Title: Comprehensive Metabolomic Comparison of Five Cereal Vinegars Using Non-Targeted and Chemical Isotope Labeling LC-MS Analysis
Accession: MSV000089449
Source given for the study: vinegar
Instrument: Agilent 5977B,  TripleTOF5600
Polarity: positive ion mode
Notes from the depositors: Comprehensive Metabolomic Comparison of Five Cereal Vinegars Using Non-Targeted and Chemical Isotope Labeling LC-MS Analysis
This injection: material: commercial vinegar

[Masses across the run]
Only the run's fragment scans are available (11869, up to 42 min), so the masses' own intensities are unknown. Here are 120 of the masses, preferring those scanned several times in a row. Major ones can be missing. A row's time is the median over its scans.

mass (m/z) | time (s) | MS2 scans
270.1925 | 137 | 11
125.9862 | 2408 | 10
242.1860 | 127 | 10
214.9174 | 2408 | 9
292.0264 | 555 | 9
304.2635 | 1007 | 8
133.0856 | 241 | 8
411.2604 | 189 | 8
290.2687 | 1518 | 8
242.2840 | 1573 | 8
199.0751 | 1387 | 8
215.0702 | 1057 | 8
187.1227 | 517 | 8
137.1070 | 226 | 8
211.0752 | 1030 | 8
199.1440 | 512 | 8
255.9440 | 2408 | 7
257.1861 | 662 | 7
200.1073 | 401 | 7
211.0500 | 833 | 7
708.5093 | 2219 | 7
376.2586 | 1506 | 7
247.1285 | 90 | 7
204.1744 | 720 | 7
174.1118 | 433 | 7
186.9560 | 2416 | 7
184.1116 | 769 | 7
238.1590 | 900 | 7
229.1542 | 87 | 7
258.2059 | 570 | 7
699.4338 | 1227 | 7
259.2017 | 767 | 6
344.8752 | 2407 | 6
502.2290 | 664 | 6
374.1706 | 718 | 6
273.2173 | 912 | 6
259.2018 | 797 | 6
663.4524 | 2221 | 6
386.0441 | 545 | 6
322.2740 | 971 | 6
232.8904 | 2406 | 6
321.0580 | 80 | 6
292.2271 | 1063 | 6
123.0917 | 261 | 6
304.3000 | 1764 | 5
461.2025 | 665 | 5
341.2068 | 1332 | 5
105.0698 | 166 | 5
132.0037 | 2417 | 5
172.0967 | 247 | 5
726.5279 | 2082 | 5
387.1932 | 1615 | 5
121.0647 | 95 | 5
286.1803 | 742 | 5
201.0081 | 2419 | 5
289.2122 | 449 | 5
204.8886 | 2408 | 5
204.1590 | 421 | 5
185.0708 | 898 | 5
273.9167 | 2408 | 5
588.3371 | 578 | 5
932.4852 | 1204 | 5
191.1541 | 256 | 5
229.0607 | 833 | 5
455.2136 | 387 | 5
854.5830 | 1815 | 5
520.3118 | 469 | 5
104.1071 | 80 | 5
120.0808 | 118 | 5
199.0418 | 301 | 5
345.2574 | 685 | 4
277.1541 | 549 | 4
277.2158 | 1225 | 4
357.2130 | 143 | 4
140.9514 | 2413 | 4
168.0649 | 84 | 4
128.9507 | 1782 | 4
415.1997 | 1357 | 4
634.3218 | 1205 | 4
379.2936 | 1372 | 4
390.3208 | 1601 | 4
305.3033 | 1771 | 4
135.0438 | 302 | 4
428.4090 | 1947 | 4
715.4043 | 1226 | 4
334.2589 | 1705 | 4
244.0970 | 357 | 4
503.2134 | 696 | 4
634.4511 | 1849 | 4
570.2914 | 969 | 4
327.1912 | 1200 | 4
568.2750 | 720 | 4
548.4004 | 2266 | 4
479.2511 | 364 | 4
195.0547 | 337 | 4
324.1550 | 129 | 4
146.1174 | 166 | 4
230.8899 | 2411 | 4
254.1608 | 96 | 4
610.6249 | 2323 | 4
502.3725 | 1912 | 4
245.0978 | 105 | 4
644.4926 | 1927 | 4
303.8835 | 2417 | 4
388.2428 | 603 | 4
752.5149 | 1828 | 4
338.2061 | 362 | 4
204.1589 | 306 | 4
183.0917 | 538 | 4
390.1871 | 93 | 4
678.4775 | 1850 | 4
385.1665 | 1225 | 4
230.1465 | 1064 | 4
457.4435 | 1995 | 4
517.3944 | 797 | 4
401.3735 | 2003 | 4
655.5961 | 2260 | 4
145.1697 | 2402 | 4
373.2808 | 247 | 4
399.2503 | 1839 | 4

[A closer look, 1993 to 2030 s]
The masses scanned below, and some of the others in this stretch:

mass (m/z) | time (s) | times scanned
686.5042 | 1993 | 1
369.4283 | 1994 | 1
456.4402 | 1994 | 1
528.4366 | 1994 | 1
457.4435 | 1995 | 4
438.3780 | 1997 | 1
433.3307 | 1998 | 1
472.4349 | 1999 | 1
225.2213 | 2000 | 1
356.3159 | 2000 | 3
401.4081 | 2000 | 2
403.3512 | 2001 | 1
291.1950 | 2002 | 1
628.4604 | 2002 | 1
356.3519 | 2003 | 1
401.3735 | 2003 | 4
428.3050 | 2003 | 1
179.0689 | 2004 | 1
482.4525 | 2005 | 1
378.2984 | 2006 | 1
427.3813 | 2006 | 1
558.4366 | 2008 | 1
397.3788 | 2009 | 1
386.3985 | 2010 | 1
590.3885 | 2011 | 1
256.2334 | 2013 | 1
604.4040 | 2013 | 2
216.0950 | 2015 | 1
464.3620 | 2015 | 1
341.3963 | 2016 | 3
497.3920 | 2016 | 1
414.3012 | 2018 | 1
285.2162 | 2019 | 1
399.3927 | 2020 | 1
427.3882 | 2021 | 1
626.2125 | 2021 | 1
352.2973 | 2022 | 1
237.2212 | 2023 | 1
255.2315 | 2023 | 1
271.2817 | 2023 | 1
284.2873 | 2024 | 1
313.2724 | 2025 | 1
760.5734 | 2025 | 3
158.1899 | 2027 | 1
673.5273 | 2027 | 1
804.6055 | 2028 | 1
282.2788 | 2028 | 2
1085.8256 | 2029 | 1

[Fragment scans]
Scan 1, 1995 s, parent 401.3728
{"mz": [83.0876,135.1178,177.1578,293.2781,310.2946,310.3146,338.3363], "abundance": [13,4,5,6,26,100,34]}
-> Tentative composition C23H49N2O3+. This scan alone may not settle the call. Some main peaks are unassigned, so the spectrum may be mixed.

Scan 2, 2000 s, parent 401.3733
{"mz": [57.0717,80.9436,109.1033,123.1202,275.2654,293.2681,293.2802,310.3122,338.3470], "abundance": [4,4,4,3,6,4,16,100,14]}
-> Tentative composition C23H49N2O3+. This scan alone may not settle the call. Confidence 0.76.
Peak formulas, by exact mass: 310.3122 C20H40NO+ (C3H9NO2 lost)

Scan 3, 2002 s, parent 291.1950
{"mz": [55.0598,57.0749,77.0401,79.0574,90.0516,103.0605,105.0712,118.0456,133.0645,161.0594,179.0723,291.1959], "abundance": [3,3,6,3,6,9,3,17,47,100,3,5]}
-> Neutral formula C18H26O3 ([M+H]+); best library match Octinoxate, SMILES CCCCC(CC)COC(=O)C=Cc1ccc(OC)cc1. Belongs to Phenylpropanoids and polyketides / Cinnamic acids and derivatives.
Peak formulas, by exact mass: 105.0712 C8H9+ | 133.0645 C9H9O+ from *C=Cc1ccc(OC)cc1 | 161.0594 C10H9O2+ from *C(=O)C=Cc1ccc(OC)cc1 | 291.1959 C18H27O3+ precursor

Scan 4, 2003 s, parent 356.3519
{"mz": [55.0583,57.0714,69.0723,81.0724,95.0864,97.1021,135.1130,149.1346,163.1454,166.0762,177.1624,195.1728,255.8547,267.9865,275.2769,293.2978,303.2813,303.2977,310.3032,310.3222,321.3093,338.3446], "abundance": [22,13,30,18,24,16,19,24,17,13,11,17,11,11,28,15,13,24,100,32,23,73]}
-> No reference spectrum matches. No confident formula. By mass alone: 97.1021 C7H13+, 95.0864 C7H11+.

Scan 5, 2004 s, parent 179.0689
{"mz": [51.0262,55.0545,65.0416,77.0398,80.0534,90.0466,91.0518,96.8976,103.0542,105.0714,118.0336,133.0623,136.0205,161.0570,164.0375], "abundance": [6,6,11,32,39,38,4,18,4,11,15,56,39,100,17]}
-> Ion C10H11O3+, likely [M+H]+ of C10H10O3; structure open.

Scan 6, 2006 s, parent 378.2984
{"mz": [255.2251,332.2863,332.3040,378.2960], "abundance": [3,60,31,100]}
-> The ion is C21H41NNaO3+. This ion alone may not settle the call.

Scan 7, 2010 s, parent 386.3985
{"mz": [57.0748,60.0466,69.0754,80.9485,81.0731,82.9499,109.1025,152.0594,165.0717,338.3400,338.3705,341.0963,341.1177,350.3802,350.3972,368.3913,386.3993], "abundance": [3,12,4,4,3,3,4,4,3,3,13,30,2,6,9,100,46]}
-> Tentative composition C24H52NO2+. Confidence 0.87.
Peak formulas, by exact mass: 350.3802 C24H48N+ (2 H2O lost) | 368.3913 C24H50NO+ (H2O lost) | 386.3993 C24H52NO2+ precursor

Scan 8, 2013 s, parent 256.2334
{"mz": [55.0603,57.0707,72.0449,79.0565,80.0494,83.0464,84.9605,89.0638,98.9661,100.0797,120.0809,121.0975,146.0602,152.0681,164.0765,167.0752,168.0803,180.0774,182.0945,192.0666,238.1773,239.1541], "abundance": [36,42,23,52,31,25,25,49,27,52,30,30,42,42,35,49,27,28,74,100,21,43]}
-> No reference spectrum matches. No confident formula.

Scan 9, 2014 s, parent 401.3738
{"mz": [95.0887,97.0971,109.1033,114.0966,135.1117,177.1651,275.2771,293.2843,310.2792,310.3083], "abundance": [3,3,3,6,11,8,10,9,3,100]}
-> Tentative composition C23H49N2O3+. Confidence 0.83.
Peak formulas, by exact mass: 135.1117 C5H15N2O2+ | 177.1651 C13H21+ | 293.2843 C20H37O+ | 310.3083 C20H40NO+ (C3H9NO2 lost)

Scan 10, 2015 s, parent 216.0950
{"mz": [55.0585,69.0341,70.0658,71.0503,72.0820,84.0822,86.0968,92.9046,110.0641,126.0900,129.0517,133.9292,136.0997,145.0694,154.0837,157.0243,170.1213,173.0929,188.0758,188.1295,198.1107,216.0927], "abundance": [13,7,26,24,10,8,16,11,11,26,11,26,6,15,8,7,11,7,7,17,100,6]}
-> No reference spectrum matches. No confident formula.

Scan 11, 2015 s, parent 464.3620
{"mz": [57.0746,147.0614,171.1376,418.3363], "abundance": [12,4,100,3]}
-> [M+NH4]+ of C24H46O7; a weak lead is Tetraethylene glycol di(2-ethylhexanoate), CCCCC(CC)C(=O)OCCOCCOCCOCCOC(=O)C(CC)CCCC or something close to it. Confidence 0.54.
Peak formulas, by exact mass: 171.1376 C10H19O2+
Ranked candidates for C24H46O7 [M+NH4]+: 0.15 Tetraethylene glycol di(2-ethylhexanoate), CCCCC(CC)C(=O)OCCOCCOCCOCCOC(=O)C(CC)CCCC | 0.04 CCCCCCCC(=O)OCCOCCOCCOCCOC(=O)C(CC)CCCC | 0.04 CC(C)CCCCC(=O)OCCOCCOCCOCCOC(=O)CCCCC(C)C | 0.77 other

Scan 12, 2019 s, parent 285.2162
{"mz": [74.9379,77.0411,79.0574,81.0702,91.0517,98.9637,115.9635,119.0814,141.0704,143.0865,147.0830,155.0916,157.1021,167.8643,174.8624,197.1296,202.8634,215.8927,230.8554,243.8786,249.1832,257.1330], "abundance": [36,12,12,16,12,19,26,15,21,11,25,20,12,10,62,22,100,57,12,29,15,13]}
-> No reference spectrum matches. No confident formula. By mass alone: 81.0702 C6H9+.

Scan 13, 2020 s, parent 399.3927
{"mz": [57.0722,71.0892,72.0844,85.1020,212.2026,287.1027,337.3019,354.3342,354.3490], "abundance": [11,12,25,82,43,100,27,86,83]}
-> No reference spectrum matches. No confident formula. Mass differences fit C2H7N to 354.3342. By mass alone: 85.1020 C6H13+.

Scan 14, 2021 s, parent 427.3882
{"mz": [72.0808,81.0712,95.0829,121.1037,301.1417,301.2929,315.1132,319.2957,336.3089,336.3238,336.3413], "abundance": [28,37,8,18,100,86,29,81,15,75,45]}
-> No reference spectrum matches. No confident formula. Mass differences fit C3H9NO2 to 336.3238. By mass alone: 81.0712 C6H9+, 72.0808 C4H10N+.

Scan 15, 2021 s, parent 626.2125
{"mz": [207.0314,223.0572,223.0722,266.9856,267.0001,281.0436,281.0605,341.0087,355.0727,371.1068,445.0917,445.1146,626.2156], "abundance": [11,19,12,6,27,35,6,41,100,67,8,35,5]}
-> Reads as siloxane background ion. Confidence 0.95.

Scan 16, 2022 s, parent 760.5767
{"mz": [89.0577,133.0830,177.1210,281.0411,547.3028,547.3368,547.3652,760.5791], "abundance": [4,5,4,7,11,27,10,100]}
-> Tentative composition C38H82NO13+. This spectrum alone may not be enough to confirm it.

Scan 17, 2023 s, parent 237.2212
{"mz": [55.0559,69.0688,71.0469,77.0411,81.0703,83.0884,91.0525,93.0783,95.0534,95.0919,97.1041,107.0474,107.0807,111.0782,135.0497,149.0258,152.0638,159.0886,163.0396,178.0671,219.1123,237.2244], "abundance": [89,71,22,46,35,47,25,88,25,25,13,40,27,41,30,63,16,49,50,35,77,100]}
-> Tentative composition C16H29O+. Some main peaks are unassigned, so the spectrum may be mixed.

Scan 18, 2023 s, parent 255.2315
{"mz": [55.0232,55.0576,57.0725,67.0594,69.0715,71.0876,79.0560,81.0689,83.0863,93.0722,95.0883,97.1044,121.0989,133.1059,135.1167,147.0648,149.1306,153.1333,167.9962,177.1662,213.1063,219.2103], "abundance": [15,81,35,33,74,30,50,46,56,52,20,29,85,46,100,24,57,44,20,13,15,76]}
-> The ion is C16H31O2+. Some main peaks are unassigned, so the spectrum may be mixed.

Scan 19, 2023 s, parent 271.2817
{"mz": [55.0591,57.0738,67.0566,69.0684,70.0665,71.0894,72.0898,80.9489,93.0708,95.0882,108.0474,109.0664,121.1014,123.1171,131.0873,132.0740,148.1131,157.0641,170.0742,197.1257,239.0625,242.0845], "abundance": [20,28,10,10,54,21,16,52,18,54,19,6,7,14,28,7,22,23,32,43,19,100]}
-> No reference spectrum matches. No confident formula. By mass alone: 70.0665 C4H8N+. Possible markers: 70.0665 (proline immonium).

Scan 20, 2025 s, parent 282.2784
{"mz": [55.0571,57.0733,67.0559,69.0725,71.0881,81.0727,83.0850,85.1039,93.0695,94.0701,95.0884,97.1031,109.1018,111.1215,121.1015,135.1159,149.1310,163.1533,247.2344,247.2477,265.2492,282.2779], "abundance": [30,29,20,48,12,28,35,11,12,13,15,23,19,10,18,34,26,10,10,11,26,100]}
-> The ion is C18H36NO+.

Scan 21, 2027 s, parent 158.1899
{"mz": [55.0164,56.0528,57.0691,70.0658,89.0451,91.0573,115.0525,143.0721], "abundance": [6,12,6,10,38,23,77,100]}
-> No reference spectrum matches. No confident formula. By mass alone: 57.0691 C4H9+.

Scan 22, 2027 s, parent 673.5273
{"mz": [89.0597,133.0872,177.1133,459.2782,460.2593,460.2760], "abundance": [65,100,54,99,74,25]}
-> Tentative composition C34H74NO11+. The selected precursor is its M+1 isotope peak. Confidence 0.81.

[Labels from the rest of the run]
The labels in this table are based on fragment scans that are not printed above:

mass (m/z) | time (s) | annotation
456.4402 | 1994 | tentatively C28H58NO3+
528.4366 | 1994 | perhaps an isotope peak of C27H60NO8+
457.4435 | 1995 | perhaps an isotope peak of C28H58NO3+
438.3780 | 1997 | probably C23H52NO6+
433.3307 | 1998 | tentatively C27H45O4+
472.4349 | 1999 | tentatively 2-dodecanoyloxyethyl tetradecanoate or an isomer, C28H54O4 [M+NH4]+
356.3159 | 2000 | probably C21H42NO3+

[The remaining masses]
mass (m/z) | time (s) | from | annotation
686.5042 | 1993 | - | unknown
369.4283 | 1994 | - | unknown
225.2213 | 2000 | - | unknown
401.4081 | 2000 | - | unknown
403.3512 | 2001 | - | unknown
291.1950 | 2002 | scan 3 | putatively Octinoxate, C18H26O3 [M+H]+, usually a lab contaminant
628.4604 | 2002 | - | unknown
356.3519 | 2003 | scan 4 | unknown
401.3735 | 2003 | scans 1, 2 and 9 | tentatively C23H49N2O3+ (the spectrum may be mixed)
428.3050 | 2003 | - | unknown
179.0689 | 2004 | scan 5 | probably C10H10O3 [M+H]+
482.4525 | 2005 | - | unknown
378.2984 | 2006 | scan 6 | probably C21H41NNaO3+
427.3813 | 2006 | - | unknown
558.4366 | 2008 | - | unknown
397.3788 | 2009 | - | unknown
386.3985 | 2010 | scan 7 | tentatively C24H52NO2+
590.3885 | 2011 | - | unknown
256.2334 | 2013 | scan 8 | unknown
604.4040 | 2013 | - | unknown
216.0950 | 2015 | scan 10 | unknown
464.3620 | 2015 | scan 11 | tentatively Tetraethylene glycol di(2-ethylhexanoate) or an isomer, C24H46O7 [M+NH4]+, usually a lab contaminant
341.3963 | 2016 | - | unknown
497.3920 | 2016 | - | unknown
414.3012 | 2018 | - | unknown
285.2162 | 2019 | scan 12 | unknown
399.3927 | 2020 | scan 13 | unknown
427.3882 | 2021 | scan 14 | unknown
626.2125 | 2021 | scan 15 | probably a siloxane background ion
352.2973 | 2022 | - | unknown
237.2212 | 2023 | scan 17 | tentatively C16H29O+ (the spectrum may be mixed)
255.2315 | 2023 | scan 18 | probably C16H31O2+ (the spectrum may be mixed)
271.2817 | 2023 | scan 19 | unknown
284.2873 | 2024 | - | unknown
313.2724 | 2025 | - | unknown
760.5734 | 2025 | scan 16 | tentatively C38H82NO13+, in a PEG-type series, so probably a contaminant
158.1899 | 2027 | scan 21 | unknown
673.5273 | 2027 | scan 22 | perhaps an isotope peak of C34H74NO11+
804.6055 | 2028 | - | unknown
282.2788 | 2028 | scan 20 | probably C18H36NO+
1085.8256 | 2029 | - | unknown